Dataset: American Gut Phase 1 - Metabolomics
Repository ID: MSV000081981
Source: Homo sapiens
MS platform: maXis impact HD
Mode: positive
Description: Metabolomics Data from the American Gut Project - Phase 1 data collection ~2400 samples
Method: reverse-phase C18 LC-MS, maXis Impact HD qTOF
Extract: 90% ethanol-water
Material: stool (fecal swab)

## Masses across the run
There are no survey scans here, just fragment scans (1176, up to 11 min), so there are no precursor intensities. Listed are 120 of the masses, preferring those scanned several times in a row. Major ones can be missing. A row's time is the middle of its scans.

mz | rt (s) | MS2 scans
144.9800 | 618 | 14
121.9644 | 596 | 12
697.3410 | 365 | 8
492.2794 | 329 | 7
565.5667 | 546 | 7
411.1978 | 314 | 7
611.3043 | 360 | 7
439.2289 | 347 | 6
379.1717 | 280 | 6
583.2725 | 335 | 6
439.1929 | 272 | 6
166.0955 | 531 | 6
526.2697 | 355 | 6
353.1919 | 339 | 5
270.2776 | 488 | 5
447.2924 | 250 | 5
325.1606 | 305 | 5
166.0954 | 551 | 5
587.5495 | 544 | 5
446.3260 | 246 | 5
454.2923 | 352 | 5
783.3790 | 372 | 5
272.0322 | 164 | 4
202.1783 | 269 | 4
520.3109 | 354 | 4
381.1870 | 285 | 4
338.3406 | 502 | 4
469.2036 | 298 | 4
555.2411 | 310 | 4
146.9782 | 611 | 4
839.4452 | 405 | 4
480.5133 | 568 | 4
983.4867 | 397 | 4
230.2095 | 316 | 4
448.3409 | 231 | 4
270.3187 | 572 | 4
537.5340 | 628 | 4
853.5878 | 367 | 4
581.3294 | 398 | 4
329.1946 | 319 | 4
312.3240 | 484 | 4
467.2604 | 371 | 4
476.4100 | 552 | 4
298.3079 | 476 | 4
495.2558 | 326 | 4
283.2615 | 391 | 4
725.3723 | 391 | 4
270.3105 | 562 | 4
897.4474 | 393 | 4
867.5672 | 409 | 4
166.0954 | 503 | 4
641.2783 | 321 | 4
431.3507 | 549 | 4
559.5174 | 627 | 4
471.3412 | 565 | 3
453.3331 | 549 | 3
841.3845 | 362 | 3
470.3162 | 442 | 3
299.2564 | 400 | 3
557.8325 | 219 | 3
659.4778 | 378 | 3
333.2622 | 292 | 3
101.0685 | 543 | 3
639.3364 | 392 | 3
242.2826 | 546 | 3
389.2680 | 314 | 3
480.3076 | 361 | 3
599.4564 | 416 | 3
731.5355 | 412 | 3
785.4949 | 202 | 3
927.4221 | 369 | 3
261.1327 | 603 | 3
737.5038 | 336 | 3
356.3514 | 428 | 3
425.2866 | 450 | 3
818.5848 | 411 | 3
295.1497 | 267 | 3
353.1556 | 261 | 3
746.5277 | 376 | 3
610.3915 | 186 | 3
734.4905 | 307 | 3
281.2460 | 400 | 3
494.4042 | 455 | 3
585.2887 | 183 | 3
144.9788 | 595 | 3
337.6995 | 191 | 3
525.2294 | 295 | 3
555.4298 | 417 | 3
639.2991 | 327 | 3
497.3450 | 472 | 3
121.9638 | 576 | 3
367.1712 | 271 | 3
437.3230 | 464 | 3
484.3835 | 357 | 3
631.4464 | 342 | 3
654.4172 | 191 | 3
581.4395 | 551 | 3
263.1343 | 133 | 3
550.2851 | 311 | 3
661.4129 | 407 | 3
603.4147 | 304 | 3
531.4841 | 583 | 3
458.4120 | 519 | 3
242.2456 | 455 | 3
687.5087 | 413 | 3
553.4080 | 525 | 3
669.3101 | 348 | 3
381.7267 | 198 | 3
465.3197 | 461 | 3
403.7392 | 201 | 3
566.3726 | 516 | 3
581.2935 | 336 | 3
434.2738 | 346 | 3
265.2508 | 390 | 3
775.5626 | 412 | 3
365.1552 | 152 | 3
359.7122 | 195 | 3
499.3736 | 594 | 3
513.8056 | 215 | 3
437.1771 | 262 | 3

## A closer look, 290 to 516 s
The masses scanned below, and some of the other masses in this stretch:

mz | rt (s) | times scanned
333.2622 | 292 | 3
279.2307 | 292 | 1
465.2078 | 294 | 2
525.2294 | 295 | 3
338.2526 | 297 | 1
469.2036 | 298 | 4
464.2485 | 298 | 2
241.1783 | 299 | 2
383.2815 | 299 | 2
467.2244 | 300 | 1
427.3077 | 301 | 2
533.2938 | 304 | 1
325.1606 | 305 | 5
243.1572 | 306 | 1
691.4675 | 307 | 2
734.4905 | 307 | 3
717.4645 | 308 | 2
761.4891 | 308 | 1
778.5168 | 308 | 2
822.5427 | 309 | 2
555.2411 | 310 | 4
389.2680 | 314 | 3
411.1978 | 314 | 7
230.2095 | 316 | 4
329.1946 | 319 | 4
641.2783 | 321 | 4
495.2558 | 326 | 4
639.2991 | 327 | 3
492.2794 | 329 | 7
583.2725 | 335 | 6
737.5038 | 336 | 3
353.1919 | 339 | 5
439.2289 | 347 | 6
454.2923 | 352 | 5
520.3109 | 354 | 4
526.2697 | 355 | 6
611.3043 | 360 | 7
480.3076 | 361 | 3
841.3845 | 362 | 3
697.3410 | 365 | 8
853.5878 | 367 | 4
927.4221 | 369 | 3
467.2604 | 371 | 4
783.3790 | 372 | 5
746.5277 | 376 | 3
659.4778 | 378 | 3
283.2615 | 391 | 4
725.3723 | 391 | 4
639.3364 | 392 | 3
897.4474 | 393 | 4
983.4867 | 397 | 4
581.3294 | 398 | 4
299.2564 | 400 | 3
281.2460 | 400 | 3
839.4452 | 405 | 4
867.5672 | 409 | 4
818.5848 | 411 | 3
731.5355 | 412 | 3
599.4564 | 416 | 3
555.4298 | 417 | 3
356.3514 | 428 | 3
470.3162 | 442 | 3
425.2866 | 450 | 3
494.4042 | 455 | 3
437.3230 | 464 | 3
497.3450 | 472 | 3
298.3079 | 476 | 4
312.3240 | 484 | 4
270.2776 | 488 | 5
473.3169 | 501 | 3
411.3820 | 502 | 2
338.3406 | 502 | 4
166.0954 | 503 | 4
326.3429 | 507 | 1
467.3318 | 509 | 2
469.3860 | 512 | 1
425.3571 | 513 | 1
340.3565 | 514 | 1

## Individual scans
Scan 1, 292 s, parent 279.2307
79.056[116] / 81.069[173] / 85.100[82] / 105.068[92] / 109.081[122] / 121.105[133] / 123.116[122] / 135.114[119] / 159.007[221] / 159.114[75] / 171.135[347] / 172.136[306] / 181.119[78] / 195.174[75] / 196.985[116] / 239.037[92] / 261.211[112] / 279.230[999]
Best ion formula, uncertain: C18H31O2+. This scan alone may not settle the call. Much of the strong signal is not assigned to this ion.

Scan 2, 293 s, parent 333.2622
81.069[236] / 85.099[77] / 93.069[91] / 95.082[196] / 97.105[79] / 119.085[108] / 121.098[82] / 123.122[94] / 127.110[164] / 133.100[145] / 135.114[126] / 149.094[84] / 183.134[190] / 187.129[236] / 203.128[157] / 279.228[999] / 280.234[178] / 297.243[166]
Best ion formula, uncertain: C18H37O5+. This scan alone may not settle the call.

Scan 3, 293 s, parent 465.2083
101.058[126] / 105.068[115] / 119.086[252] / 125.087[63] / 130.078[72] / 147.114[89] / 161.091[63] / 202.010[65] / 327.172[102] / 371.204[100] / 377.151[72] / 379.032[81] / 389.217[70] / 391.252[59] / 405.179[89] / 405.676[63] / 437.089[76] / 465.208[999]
Best ion formula, uncertain: C22H34NaO9+. This scan alone may not settle the call.

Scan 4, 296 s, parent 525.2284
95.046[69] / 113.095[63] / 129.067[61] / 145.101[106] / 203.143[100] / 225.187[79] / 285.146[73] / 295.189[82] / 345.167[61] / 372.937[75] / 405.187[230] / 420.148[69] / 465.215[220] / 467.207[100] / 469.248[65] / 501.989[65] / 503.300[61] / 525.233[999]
Best ion formula, uncertain: C24H38NaO11+. This scan alone may not settle the call.

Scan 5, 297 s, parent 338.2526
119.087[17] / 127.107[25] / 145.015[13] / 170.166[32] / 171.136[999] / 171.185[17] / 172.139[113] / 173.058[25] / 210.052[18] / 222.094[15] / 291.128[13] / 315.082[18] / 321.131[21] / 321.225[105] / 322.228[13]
Best ion formula, uncertain: C16H36NO6+. Another ion of the same compound would help confirm this. Much of the strong signal is not assigned to this ion.

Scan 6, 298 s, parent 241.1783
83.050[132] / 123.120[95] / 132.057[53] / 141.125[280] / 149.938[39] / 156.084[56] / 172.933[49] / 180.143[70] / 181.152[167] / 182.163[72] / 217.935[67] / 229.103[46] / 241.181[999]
Best ion formula, uncertain: C14H25O3+. This scan alone may not settle the call.

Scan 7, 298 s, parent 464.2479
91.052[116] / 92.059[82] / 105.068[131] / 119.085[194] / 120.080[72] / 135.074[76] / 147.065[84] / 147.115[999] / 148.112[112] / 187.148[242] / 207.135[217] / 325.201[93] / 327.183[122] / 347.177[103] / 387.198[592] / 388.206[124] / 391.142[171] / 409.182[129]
Best ion formula, uncertain: C21H38NO10+. This scan alone may not settle the call. Much of the strong signal is not assigned to this ion.

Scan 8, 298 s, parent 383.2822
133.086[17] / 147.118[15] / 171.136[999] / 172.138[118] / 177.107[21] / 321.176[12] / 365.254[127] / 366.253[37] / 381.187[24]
Best ion formula, uncertain: C18H40NO7+. The selected precursor is its M+1 isotope peak.

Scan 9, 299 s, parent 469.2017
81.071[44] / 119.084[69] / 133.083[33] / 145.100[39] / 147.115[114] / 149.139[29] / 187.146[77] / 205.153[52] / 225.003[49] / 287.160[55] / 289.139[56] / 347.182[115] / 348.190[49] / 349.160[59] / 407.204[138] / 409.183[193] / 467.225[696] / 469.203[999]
Best ion formula, uncertain: C21H34NaO10+. This scan alone may not settle the call.

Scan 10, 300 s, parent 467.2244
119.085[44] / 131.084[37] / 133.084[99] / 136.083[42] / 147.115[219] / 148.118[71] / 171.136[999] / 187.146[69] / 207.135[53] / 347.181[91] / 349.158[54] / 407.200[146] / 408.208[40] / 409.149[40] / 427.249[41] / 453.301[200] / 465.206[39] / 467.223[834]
Best ion formula, uncertain: C22H36NaO9+. This scan alone may not settle the call. Much of the strong signal is not assigned to this ion.

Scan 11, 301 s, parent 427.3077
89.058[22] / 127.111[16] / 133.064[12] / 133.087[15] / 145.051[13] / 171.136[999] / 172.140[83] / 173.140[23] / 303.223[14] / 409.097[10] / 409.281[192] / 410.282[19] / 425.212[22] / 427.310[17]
Ranked ion formulas (unconfirmed): C25H39N4O2+ 0.36.

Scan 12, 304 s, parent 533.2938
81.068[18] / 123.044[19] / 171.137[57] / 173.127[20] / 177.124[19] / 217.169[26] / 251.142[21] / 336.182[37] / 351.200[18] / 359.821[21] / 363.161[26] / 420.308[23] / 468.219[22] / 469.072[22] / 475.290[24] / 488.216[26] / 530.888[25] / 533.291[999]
Best ion formula, uncertain: C24H46NaO11+. This scan alone may not settle the call.

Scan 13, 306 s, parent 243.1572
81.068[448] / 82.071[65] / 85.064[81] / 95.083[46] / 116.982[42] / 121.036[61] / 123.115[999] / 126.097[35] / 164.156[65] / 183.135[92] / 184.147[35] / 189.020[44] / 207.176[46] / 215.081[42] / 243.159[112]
The ion is C13H23O4+. This scan alone may not settle the call. Much of the strong signal is not assigned to this ion.

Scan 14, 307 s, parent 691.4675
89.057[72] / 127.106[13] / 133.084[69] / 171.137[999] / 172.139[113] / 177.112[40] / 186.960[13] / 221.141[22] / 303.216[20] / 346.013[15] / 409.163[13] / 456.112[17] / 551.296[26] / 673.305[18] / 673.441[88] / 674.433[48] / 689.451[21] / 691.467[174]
Best ion formula, uncertain: C32H68NO14+. The selected precursor is its M+1 isotope peak. (p = 0.56)

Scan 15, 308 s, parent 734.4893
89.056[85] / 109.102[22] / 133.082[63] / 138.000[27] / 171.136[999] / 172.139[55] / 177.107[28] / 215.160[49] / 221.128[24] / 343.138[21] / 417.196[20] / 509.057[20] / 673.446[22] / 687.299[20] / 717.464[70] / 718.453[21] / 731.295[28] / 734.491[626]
Best ion formula, uncertain: C34H72NO15+. Another ion of the same compound would help confirm this. Much of the strong signal is not assigned to this ion.

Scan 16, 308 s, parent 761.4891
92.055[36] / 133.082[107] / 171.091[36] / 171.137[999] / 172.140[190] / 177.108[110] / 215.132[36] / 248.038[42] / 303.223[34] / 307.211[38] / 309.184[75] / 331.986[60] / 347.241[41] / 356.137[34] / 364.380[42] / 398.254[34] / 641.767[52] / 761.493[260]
Best ion formula, uncertain: C36H73O16+. (p = 0.83).
Possible structures for C36H72O16 [M+H]+ (probability):
- CCCCC(CC)C(=O)OCCOCCOCCOCCOCCOCCOCCOCCOCCOCCOCCOCCOCCOCCO: 0.14
- CCCCCCCC(=O)OCCOCCOCCOCCOCCOCCOCCOCCOCCOCCOCCOCCOCCOCCO: 0.10
- other: 0.76
Assigned peaks:
- 761.493: precursor
- 347.241: C18H35O6+
- 309.184: C21H25O2+
- 171.137: C10H19O2+

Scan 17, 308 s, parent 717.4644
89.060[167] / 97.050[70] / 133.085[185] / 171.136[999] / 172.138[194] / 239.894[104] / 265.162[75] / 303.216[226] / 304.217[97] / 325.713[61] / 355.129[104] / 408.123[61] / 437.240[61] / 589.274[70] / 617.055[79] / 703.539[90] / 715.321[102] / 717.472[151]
Best ion formula, uncertain: C34H69O15+. This scan alone may not settle the call. Much of the strong signal is not assigned to this ion.

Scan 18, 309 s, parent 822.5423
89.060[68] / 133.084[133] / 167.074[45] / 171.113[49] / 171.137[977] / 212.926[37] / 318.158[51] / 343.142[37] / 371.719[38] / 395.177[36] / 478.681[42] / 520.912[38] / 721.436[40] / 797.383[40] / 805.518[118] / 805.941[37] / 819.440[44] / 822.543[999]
Tentatively CCCCCCCC(=O)OCCOCCOCCOCCOCCOCCOCCOCCOCCOCCOCCOCCOCCOCCOCCO (C38H76O17, [M+NH4]+). (p = 0.63). Class: Fatty Acyls. This scan alone may not settle the call.
Possible structures for C38H76O17 [M+NH4]+ (probability):
- CCCCCCCC(=O)OCCOCCOCCOCCOCCOCCOCCOCCOCCOCCOCCOCCOCCOCCOCCO: 0.63
- CCCCC(CC)C(=O)OCCOCCOCCOCCOCCOCCOCCOCCOCCOCCOCCOCCOCCOCCOCCO: 0.03
- other: 0.34
Assigned peaks:
- 822.543: precursor
- 805.518: C38H77O17+
- 171.137: C10H19O2+
- 89.060: C4H9O2+

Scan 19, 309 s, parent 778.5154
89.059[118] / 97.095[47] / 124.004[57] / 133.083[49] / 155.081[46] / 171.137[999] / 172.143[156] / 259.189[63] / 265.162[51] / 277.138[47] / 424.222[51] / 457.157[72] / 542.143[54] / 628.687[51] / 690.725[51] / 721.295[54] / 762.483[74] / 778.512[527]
Best ion formula, uncertain: C36H76NO16+. Another ion of the same compound would help confirm this. (p = 0.78).
Assigned peaks:
- 778.512: precursor
- 762.483: C35H72NO16+
- 259.189: C14H27O4+
- 171.137: C10H19O2+
- 89.059: C4H9O2+

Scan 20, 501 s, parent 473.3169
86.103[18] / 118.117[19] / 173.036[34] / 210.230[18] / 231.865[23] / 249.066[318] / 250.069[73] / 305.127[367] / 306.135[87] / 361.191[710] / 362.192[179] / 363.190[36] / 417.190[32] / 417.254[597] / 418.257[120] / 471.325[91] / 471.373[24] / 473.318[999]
C29H46O3P+; most likely C29H45O3P as [M+H]+. No structure assigned. (p = 0.79). Class: Benzene and substituted derivatives. This scan alone may not settle the call.
Possible structures for C29H45O3P [M+H]+ (probability):
- bis(2,4-ditert-butylphenyl) methyl phosphite, COP(Oc1ccc(C(C)(C)C)cc1C(C)(C)C)Oc1ccc(C(C)(C)C)cc1C(C)(C)C: 0.21
- CC(C)(C)c1ccc(OP(C)(=O)Oc2ccc(C(C)(C)C)cc2C(C)(C)C)c(C(C)(C)C)c1: 0.07
- Cc1cc(C(C)(C)C)c(OP(O)Oc2ccc(C(C)(C)C)cc2C(C)(C)C)c(C(C)(C)C)c1: 0.03
- other: 0.69
Assigned peaks:
- 473.318: precursor
- 417.254: C25H38O3P+
- 361.191: C21H30O3P+
- 249.066: C13H14O3P+
- 173.036: C7H10O3P+

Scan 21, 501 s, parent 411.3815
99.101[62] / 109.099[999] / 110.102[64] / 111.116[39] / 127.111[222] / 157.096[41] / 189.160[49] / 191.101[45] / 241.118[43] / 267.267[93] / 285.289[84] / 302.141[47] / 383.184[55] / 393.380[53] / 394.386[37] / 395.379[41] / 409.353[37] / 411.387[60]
The ion is C26H51O3+. This scan alone may not settle the call. Much of the strong signal is not assigned to this ion.

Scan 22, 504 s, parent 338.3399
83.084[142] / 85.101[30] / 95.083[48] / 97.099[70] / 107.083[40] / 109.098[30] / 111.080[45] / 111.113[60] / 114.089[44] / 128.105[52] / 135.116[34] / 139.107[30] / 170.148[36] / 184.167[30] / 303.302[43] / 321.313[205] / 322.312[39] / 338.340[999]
The ion is C22H44NO+. This scan alone may not settle the call.

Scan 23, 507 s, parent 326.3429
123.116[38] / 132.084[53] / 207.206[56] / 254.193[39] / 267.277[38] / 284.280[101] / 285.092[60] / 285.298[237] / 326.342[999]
Best ion formula, uncertain: C21H44NO+. This scan alone may not settle the call.

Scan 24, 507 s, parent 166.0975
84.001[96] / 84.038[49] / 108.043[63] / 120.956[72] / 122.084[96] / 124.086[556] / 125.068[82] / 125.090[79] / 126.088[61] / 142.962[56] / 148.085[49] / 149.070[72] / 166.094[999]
Ranked ion formulas (unconfirmed): C8H12N3O+ 0.77. If right, neutral C8H11N3O, [M+H]+. Under C8H12N3O+: fragments: 149.070 C8H9N2O+, 124.086 C6H10N3+. Losses from the precursor: NH3 to 149.070, C2H2O to 124.086.

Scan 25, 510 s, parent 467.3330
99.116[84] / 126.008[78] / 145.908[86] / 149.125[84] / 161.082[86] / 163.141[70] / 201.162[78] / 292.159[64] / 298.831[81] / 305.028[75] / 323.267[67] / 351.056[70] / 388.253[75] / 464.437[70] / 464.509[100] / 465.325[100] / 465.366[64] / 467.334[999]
Best ion formula, uncertain: C25H48NaO6+. Another ion of the same compound would help confirm this.

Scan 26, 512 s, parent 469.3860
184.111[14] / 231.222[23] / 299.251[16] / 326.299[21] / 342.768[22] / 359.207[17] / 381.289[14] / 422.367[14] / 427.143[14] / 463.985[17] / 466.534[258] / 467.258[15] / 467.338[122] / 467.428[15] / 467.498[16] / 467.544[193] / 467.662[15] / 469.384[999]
Best ion formula, uncertain: C26H54NaO5+. Another ion of the same compound would help confirm this.

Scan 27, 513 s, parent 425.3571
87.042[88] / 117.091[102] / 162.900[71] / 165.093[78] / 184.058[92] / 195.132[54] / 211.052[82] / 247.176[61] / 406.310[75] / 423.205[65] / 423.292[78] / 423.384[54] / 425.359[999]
Best ion formula, uncertain: C24H50NaO4+. Another ion of the same compound would help confirm this.

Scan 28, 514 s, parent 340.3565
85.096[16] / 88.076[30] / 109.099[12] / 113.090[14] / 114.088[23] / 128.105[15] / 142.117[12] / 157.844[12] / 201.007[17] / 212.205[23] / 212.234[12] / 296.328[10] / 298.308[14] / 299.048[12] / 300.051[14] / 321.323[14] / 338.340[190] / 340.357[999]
Best ion formula, uncertain: C22H46NO+.

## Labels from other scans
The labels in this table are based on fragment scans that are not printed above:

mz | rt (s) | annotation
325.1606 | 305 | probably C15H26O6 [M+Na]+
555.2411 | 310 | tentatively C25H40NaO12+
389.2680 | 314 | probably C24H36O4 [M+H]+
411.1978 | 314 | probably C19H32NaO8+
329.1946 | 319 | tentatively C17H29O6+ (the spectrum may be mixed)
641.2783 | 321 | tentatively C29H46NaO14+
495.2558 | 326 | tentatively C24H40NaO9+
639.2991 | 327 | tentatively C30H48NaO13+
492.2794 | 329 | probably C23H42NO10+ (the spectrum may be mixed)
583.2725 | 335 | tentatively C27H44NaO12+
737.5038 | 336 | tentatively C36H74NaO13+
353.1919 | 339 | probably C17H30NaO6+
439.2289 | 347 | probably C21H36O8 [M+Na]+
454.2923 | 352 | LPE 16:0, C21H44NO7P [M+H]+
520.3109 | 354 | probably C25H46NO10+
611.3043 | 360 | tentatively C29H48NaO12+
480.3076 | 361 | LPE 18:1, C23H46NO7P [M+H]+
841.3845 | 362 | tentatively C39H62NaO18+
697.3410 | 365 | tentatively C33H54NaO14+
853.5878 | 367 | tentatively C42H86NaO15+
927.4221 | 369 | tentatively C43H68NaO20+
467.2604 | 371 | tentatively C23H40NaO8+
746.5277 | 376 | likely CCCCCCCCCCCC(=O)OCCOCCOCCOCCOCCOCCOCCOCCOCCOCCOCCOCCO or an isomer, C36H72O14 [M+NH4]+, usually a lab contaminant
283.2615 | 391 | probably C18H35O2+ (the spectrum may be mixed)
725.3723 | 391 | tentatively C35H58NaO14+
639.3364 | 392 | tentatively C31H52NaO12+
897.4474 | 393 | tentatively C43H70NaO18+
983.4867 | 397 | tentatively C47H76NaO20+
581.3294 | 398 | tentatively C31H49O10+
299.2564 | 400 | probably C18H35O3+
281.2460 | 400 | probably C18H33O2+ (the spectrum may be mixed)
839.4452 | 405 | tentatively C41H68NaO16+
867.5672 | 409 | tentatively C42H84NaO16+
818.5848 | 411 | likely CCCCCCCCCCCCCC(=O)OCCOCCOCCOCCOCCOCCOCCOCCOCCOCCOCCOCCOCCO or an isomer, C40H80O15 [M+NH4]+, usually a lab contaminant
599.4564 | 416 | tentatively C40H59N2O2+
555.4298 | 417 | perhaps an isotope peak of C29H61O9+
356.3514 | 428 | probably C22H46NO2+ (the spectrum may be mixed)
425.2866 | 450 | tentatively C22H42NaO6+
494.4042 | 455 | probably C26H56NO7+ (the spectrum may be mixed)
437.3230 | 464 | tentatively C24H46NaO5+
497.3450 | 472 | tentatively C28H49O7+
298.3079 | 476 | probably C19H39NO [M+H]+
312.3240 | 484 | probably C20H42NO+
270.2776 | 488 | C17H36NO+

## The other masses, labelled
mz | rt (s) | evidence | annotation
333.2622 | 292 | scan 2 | tentatively C18H37O5+
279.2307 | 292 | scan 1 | tentatively C18H31O2+ (the spectrum may be mixed)
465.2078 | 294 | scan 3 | tentatively C22H34NaO9+
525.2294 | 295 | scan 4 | tentatively C24H38NaO11+
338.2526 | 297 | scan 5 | tentatively C16H36NO6+ (the spectrum may be mixed)
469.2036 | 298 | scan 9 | tentatively C21H34NaO10+
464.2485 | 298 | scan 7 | tentatively C21H38NO10+ (the spectrum may be mixed)
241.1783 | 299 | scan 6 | tentatively C14H25O3+
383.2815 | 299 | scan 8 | perhaps an isotope peak of C18H40NO7+
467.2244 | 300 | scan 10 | tentatively C22H36NaO9+ (the spectrum may be mixed)
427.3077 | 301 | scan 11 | unknown
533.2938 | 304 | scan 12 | tentatively C24H46NaO11+
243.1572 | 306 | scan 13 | probably C13H23O4+ (the spectrum may be mixed)
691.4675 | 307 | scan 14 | perhaps an isotope peak of C32H68NO14+
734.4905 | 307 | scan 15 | tentatively C34H72NO15+ (the spectrum may be mixed)
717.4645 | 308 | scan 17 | tentatively C34H69O15+ (the spectrum may be mixed)
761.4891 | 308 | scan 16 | tentatively C36H73O16+
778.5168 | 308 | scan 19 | tentatively C36H76NO16+
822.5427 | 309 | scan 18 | tentatively CCCCCCCC(=O)OCCOCCOCCOCCOCCOCCOCCOCCOCCOCCOCCOCCOCCOCCOCCO, C38H76O17 [M+NH4]+, usually a lab contaminant
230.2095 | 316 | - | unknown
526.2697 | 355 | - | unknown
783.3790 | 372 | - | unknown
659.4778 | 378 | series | probably an ethoxylated polymer, in a series 44.026 Da apart in neutral mass
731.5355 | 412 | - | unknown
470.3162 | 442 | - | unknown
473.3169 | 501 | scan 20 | probably C29H45O3P [M+H]+
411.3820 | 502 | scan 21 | probably C26H51O3+ (the spectrum may be mixed)
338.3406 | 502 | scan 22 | probably C22H44NO+
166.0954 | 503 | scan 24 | unknown
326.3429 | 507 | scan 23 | tentatively C21H44NO+
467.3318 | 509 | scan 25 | tentatively C25H48NaO6+
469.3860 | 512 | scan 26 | tentatively C26H54NaO5+
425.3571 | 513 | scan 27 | tentatively C24H50NaO4+
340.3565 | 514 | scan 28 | tentatively C22H46NO+